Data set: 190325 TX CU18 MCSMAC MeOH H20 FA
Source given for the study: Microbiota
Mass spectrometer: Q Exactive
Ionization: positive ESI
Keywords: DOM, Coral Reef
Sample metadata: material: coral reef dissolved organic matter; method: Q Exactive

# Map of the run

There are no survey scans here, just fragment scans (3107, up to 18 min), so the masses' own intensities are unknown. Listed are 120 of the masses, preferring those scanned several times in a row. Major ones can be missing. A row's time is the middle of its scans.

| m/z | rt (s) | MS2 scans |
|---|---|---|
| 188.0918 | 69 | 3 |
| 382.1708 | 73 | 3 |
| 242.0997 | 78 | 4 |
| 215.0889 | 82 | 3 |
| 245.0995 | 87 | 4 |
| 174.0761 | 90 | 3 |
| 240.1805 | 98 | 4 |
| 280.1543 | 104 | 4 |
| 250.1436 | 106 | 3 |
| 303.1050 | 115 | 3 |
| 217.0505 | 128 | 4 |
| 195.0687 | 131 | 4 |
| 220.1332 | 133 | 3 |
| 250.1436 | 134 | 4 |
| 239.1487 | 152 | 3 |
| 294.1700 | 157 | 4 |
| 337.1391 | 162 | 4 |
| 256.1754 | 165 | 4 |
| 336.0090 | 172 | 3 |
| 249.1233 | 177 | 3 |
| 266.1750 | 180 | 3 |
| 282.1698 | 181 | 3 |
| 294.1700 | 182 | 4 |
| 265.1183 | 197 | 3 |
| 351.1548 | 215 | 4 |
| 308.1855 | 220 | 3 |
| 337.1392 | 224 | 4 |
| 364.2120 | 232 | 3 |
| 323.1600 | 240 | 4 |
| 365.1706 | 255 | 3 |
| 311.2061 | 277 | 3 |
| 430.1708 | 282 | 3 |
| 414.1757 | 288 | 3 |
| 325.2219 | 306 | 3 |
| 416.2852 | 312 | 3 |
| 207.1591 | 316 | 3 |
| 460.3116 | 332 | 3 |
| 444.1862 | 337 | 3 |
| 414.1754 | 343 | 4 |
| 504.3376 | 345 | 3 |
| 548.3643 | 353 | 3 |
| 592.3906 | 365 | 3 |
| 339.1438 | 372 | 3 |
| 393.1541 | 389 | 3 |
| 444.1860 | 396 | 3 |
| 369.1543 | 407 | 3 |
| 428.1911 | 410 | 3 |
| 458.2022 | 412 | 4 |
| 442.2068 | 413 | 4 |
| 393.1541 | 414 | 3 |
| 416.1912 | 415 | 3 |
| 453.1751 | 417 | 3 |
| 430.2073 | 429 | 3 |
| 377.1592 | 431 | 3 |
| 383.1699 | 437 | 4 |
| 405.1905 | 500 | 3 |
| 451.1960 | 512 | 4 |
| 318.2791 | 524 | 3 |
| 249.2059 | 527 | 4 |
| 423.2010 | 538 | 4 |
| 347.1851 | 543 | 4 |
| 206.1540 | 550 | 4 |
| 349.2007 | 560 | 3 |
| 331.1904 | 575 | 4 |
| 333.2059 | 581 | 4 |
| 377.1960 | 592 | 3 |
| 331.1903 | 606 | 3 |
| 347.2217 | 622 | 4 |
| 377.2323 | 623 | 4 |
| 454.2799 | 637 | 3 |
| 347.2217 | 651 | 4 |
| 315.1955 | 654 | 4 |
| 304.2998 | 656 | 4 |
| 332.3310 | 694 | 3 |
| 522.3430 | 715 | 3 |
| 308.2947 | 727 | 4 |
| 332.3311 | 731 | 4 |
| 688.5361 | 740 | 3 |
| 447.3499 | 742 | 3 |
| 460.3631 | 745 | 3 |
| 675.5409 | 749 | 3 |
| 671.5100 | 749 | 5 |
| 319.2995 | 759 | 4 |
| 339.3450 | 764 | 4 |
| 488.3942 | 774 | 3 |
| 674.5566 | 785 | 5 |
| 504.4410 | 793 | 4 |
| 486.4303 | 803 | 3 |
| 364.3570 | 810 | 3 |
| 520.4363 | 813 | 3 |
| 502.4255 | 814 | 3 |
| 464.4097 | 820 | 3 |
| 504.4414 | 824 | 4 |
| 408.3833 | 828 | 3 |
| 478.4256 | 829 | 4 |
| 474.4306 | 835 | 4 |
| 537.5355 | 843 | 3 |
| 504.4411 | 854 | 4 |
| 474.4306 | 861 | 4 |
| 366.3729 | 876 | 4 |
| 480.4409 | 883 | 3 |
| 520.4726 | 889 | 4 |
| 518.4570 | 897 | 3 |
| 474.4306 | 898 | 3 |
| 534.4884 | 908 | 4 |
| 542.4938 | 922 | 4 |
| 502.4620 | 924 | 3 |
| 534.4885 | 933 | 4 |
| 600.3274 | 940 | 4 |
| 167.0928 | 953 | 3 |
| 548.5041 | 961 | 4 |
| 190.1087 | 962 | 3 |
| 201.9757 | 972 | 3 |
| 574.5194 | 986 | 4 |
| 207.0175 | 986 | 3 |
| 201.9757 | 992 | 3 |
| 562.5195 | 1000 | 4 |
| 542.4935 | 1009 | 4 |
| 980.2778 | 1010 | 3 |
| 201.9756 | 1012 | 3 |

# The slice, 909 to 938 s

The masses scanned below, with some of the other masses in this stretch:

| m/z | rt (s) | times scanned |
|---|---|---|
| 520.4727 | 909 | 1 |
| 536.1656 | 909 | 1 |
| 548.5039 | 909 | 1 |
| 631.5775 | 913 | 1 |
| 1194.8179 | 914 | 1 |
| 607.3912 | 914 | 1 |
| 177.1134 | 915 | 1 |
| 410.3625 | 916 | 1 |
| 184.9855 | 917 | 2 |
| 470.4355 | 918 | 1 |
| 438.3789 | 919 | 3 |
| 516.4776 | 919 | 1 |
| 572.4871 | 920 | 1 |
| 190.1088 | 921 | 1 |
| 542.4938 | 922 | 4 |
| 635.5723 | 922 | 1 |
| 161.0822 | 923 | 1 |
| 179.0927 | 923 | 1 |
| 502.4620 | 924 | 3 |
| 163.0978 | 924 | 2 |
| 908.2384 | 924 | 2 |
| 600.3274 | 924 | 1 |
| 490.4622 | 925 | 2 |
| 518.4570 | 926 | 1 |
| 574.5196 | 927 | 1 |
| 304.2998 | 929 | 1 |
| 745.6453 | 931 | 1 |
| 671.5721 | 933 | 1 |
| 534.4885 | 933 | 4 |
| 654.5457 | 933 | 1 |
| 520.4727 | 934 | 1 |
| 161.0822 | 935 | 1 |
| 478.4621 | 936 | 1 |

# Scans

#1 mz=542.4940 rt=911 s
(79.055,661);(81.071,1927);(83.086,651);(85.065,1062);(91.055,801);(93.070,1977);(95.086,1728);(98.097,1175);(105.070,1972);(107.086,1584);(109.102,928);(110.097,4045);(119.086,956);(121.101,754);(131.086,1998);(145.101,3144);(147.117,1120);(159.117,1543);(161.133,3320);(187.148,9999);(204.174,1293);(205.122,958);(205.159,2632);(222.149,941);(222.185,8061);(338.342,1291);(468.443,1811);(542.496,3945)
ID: Formula C36H63NO2 ([M+H]+), rings plus double bonds: 6. No structure assigned.
Annotated peaks:
  542.496: C36H64NO2+ (precursor)
  338.342: C22H44NO+
  222.185: C14H24NO+
  222.149: C13H20NO2+
  205.159: C14H21O+
  205.122: C13H17O2+
  204.174: C14H22N+
  187.148: C14H19+
  161.133: C12H17+
  159.117: C12H15+
  147.117: C11H15+
  145.101: C11H13+
  131.086: C10H11+
  121.101: C9H13+
  119.086: C9H11+
  110.097: C7H12N+
  109.102: C8H13+
  107.086: C8H11+
  105.070: C8H9+
  98.097: C6H12N+
  95.086: C7H11+
  93.070: C7H9+
  91.055: C7H7+
  85.065: C5H9O+
  83.086: C6H11+
  81.071: C6H9+
  79.055: C6H7+

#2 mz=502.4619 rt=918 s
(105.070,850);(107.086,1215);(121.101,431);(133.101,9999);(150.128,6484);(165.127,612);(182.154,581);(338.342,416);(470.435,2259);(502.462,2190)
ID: Best ion formula, uncertain: C33H60NO2+.
Annotated peaks:
  502.462: C33H60NO2+ (precursor)
  470.435: C32H56NO+
  338.342: C22H44NO+
  182.154: C11H20NO+
  165.127: C11H17O+
  150.128: C10H16N+
  133.101: C10H13+
  121.101: C9H13+
  107.086: C8H11+
  105.070: C8H9+

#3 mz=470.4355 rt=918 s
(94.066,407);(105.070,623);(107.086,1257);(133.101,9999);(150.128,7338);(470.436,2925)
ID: Best ion formula, uncertain: C32H56NO+.
Annotated peaks:
  470.436: C32H56NO+ (precursor)
  150.128: C10H16N+
  133.101: C10H13+
  107.086: C8H11+
  105.070: C8H9+
  94.066: C6H8N+

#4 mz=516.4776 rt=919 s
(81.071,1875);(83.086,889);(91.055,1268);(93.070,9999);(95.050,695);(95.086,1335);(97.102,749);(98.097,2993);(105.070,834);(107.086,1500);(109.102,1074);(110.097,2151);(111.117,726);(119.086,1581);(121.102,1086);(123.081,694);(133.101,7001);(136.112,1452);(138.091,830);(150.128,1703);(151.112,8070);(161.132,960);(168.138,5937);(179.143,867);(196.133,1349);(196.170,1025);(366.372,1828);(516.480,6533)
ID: Best ion formula, uncertain: C34H62NO2+.
Annotated peaks:
  516.480: C34H62NO2+ (precursor)
  196.170: C12H22NO+
  196.133: C11H18NO2+
  179.143: C12H19O+
  168.138: C10H18NO+
  161.132: C12H17+
  151.112: C10H15O+
  150.128: C10H16N+
  138.091: C8H12NO+
  136.112: C9H14N+
  133.101: C10H13+
  123.081: C8H11O+
  121.102: C9H13+
  119.086: C9H11+
  111.117: C8H15+
  110.097: C7H12N+
  109.102: C8H13+
  107.086: C8H11+
  105.070: C8H9+
  98.097: C6H12N+
  97.102: C7H13+
  95.086: C7H11+
  95.050: C6H7O+
  93.070: C7H9+
  91.055: C7H7+
  83.086: C6H11+
  81.071: C6H9+

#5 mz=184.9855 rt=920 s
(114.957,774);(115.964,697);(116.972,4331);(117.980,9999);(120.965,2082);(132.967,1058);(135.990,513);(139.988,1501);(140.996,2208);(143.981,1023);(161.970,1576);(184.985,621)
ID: Likely inorganic or metal-containing ion.

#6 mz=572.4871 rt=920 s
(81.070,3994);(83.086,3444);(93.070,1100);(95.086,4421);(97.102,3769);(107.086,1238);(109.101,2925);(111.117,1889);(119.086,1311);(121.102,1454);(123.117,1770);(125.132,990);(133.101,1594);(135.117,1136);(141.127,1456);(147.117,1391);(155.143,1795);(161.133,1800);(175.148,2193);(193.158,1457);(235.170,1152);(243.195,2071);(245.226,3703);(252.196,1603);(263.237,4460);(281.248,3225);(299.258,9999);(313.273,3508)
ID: C33H66NO6+; most likely C33H62O6 as [M+NH4]+. No structure assigned.
Annotated peaks:
  299.258: C18H35O3+
  281.248: C18H33O2+
  263.237: C18H31O+
  252.196: C15H26NO2+
  245.226: C18H29+
  243.195: C14H27O3+
  235.170: C15H23O2+
  193.158: C13H21O+
  175.148: C13H19+
  161.133: C12H17+
  155.143: C10H19O+
  147.117: C11H15+
  141.127: C9H17O+
  135.117: C10H15+
  133.101: C10H13+
  125.132: C9H17+
  123.117: C9H15+
  121.102: C9H13+
  119.086: C9H11+
  111.117: C8H15+
  109.101: C8H13+
  107.086: C8H11+
  97.102: C7H13+
  95.086: C7H11+
  93.070: C7H9+
  83.086: C6H11+
  81.070: C6H9+

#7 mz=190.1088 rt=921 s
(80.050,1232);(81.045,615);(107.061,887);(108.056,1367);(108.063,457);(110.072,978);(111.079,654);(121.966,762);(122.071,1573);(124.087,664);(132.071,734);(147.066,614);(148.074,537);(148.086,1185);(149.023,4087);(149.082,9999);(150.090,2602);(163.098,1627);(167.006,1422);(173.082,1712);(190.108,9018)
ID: The ion is C9H12N5+.
Annotated peaks:
  190.108: C9H12N5+ (precursor)
  173.082: C9H9N4+
  163.098: C8H11N4+
  150.090: C7H10N4+•
  149.082: C7H9N4+
  148.086: C8H10N3+
  147.066: C7H7N4+
  124.087: C6H10N3+
  122.071: C6H8N3+
  110.072: C5H8N3+
  108.056: C5H6N3+
  107.061: C6H7N2+
  81.045: C4H5N2+
  80.050: C5H6N+

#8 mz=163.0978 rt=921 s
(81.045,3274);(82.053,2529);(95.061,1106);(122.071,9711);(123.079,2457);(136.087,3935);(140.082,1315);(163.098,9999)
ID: The ion is C8H11N4+.
Annotated peaks:
  163.098: C8H11N4+ (precursor)
  136.087: C7H10N3+
  123.079: C6H9N3+•
  122.071: C6H8N3+
  95.061: C5H7N2+
  81.045: C4H5N2+

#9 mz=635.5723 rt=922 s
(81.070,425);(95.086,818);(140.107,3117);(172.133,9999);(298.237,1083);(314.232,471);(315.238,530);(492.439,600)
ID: Tentative formulas, best first: C39H75N2O4+ 0.77. If C39H75N2O4+: assigned product ions: 298.237 C17H32NO3+, 172.133 C9H18NO2+, 140.107 C8H14NO+, 95.086 C7H11+, 81.070 C6H9+.

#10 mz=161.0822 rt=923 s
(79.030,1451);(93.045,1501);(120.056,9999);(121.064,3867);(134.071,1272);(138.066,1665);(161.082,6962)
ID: The ion is C8H9N4+.
Annotated peaks:
  161.082: C8H9N4+ (precursor)
  134.071: C7H8N3+
  121.064: C6H7N3+•
  120.056: C6H6N3+
  93.045: C5H5N2+
  79.030: C4H3N2+

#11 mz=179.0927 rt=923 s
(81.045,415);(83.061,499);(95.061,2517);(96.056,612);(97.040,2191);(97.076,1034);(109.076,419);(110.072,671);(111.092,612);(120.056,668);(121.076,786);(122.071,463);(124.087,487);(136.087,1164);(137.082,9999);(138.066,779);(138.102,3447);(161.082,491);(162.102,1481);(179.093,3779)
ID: C8H11N4O+; most likely C8H10N4O as [M+H]+. No structure assigned.
Annotated peaks:
  179.093: C8H11N4O+ (precursor)
  161.082: C8H9N4+
  138.066: C6H8N3O+
  137.082: C6H9N4+
  136.087: C7H10N3+
  124.087: C6H10N3+
  122.071: C6H8N3+
  121.076: C7H9N2+
  120.056: C6H6N3+
  111.092: C6H11N2+
  110.072: C5H8N3+
  109.076: C6H9N2+
  97.076: C5H9N2+
  97.040: C4H5N2O+
  96.056: C4H6N3+
  95.061: C5H7N2+
  83.061: C4H7N2+
  81.045: C4H5N2+

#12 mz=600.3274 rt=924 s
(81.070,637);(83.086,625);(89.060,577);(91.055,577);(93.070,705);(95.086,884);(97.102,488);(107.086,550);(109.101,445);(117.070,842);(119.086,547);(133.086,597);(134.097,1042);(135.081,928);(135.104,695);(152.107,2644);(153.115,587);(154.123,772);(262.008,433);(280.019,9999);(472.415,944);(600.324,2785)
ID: By mass alone: 154.123 C9H16NO+, 152.107 C9H14NO+, 135.081 C9H11O+, 134.097 C9H12N+, 133.086 C6H13O3+, 119.086 C9H11+, 117.070 C9H9+, 107.086 C8H11+, 95.086 C7H11+, 93.070 C7H9+, 91.055 C7H7+, 89.060 C4H9O2+, 83.086 C6H11+, 81.070 C6H9+.

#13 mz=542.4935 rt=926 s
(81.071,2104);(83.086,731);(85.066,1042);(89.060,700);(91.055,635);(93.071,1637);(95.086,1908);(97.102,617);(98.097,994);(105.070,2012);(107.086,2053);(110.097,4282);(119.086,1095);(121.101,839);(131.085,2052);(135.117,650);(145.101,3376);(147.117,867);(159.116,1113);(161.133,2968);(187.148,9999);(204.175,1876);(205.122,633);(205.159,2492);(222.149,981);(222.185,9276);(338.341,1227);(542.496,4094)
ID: Tentative formulas, best first: C36H64NO2+ 0.88. The first would be C36H63NO2 as [M+H]+. If C36H64NO2+: assigned product ions: 222.185 C14H24NO+, 222.149 C13H20NO2+, 205.159 C14H21O+, 205.122 C13H17O2+, 204.175 C14H22N+, 187.148 C14H19+, 161.133 C12H17+, 159.116 C12H15+, 147.117 C11H15+, 145.101 C11H13+, 135.117 C10H15+, 131.085 C10H11+, 121.101 C9H13+, 119.086 C9H11+, 110.097 C7H12N+, 107.086 C8H11+, 105.070 C8H9+, 98.097 C6H12N+, 97.102 C7H13+, 95.086 C7H11+, 93.071 C7H9+, 91.055 C7H7+, 85.066 C5H9O+, 83.086 C6H11+, 81.071 C6H9+.

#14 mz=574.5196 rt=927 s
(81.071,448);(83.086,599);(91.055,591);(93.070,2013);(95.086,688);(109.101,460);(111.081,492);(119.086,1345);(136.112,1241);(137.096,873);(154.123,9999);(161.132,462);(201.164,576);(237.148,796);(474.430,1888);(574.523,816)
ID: Best ion formula, uncertain: C37H68NO3+.
Annotated peaks:
  574.523: C37H68NO3+ (precursor)
  474.430: C31H56NO2+
  201.164: C15H21+
  161.132: C12H17+
  154.123: C9H16NO+
  137.096: C9H13O+
  136.112: C9H14N+
  119.086: C9H11+
  111.081: C7H11O+
  109.101: C8H13+
  95.086: C7H11+
  93.070: C7H9+
  91.055: C7H7+
  83.086: C6H11+
  81.071: C6H9+

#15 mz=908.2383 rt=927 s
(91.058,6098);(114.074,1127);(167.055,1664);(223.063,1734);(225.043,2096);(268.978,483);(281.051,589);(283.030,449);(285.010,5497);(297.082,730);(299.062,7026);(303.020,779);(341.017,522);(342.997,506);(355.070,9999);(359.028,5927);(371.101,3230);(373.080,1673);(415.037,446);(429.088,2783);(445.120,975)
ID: Likely siloxane background ion.

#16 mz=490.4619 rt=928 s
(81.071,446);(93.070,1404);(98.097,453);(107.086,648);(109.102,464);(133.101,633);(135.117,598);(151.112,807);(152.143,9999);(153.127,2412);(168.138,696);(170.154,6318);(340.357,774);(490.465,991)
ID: Formula only (level 4): ion C32H60NO2+; adduct uncertain.
Annotated peaks:
  490.465: C32H60NO2+ (precursor)
  170.154: C10H20NO+
  168.138: C10H18NO+
  153.127: C10H17O+
  152.143: C10H18N+
  151.112: C10H15O+
  135.117: C10H15+
  133.101: C10H13+
  109.102: C8H13+
  107.086: C8H11+
  98.097: C6H12N+
  93.070: C7H9+
  81.071: C6H9+

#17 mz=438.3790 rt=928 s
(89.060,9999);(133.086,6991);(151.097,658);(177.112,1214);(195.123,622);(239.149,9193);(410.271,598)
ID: C23H52NO6+; most likely C23H48O6 as [M+NH4]+. No structure assigned.
Annotated peaks:
  239.149: C10H23O6+
  195.123: C8H19O5+
  151.097: C6H15O4+
Structure candidates for C23H48O6 [M+NH4]+, most likely first:
  2-[2-[2-[2-(2-tridecoxyethoxy)ethoxy]ethoxy]ethoxy]ethanol, CCCCCCCCCCCCCOCCOCCOCCOCCOCCO, p=0.20
  CCCCCCCCCCCC(C)OCCOCCOCCOCCOCCO (in silico), p=0.11
  something else, p=0.69

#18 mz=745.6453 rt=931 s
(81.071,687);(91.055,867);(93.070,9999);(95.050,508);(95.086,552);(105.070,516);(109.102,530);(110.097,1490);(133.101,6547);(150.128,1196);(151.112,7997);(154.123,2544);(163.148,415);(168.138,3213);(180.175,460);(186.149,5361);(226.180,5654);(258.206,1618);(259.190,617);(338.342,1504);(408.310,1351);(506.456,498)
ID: Best ion formula, uncertain: C46H85N2O5+.
Annotated peaks:
  338.342: C22H44NO+
  258.206: C14H28NO3+
  226.180: C13H24NO2+
  186.149: C10H20NO2+
  180.175: C12H22N+
  168.138: C10H18NO+
  163.148: C12H19+
  154.123: C9H16NO+
  151.112: C10H15O+
  150.128: C10H16N+
  133.101: C10H13+
  110.097: C7H12N+
  109.102: C8H13+
  105.070: C8H9+
  95.086: C7H11+
  95.050: C6H7O+
  93.070: C7H9+
  91.055: C7H7+
  81.071: C6H9+

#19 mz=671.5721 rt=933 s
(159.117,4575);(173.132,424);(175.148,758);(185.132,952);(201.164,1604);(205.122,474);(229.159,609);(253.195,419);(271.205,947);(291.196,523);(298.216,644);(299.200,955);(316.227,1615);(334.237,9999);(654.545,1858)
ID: Best ion formula, uncertain: C42H75N2O4+.

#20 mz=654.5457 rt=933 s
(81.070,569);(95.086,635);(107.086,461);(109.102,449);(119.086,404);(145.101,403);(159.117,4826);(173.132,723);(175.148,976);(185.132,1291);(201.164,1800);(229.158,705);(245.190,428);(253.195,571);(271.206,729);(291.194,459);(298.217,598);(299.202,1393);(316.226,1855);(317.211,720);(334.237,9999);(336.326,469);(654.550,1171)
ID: Best ion formula, uncertain: C42H72NO4+.

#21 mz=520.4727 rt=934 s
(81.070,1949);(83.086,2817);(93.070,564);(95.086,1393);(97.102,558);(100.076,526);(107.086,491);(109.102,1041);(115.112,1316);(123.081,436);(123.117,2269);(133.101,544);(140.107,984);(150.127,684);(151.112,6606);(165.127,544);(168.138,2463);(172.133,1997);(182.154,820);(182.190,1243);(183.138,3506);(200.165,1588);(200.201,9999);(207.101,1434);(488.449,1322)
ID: Best ion formula, uncertain: C33H62NO3+.
Annotated peaks:
  488.449: C32H58NO2+
  207.101: C12H15O3+
  200.201: C12H26NO+
  200.165: C11H22NO2+
  183.138: C11H19O2+
  182.190: C12H24N+
  182.154: C11H20NO+
  172.133: C9H18NO2+
  168.138: C10H18NO+
  165.127: C11H17O+
  151.112: C10H15O+
  150.127: C10H16N+
  140.107: C8H14NO+
  133.101: C10H13+
  123.117: C9H15+
  123.081: C8H11O+
  115.112: C7H15O+
  109.102: C8H13+
  107.086: C8H11+
  100.076: C5H10NO+
  97.102: C7H13+
  95.086: C7H11+
  93.070: C7H9+
  83.086: C6H11+
  81.070: C6H9+

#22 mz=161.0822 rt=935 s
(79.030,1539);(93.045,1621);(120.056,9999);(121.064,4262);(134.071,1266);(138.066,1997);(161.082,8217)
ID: The ion is C8H9N4+.
Annotated peaks:
  161.082: C8H9N4+ (precursor)
  134.071: C7H8N3+
  121.064: C6H7N3+•
  120.056: C6H6N3+
  93.045: C5H5N2+
  79.030: C4H3N2+

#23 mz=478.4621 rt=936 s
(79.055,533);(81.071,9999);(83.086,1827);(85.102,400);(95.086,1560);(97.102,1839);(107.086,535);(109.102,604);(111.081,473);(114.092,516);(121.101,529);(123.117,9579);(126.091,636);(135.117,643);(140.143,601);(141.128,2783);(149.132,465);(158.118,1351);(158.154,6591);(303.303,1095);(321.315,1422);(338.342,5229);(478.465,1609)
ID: Best ion formula, uncertain: C31H60NO2+.
Annotated peaks:
  478.465: C31H60NO2+ (precursor)
  338.342: C22H44NO+
  321.315: C22H41O+
  158.154: C9H20NO+
  158.118: C8H16NO2+
  149.132: C11H17+
  141.128: C9H17O+
  140.143: C9H18N+
  135.117: C10H15+
  126.091: C7H12NO+
  123.117: C9H15+
  121.101: C9H13+
  114.092: C6H12NO+
  111.081: C7H11O+
  109.102: C8H13+
  107.086: C8H11+
  97.102: C7H13+
  95.086: C7H11+
  85.102: C6H13+
  83.086: C6H11+
  81.071: C6H9+
  79.055: C6H7+

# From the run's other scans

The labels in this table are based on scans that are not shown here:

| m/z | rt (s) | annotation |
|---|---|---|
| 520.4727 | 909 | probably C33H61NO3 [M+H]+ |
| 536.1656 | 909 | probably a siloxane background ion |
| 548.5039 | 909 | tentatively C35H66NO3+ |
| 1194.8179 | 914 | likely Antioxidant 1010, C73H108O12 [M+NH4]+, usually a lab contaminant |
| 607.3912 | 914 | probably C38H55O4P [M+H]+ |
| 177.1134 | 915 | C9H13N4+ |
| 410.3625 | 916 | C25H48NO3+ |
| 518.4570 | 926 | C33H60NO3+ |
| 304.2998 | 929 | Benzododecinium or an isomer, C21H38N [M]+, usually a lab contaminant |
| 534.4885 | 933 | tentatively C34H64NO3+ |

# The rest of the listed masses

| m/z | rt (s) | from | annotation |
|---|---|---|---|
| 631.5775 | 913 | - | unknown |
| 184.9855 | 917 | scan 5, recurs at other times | probably an inorganic or metal-containing ion (perhaps background, or a peak's tail) |
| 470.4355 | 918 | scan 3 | tentatively C32H56NO+ |
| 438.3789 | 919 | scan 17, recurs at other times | probably C23H48O6 [M+NH4]+ (perhaps background, or a peak's tail) |
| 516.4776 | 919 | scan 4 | tentatively C34H62NO2+ |
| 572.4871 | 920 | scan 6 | probably C33H62O6 [M+NH4]+ |
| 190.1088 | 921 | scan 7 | C9H12N5+ |
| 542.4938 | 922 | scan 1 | probably C36H63NO2 [M+H]+ |
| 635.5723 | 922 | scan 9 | unknown |
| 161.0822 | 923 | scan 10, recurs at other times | C8H9N4+ (perhaps background, or a peak's tail) |
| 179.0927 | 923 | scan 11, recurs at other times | probably C8H10N4O [M+H]+ (perhaps background, or a peak's tail) |
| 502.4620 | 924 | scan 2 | tentatively C33H60NO2+ |
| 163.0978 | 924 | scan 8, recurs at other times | C8H11N4+ (perhaps background, or a peak's tail) |
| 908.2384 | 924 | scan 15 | probably a siloxane background ion |
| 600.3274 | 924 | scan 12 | unknown |
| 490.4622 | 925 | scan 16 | C32H60NO2+ |
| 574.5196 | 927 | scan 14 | tentatively C37H68NO3+ |
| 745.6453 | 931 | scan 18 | tentatively C46H85N2O5+ |
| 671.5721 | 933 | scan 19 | tentatively C42H75N2O4+ |
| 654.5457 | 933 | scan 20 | tentatively C42H72NO4+ |
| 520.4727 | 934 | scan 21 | tentatively C33H62NO3+ |
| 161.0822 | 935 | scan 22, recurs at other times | C8H9N4+ (perhaps background, or a peak's tail) |
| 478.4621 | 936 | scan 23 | tentatively C31H60NO2+ |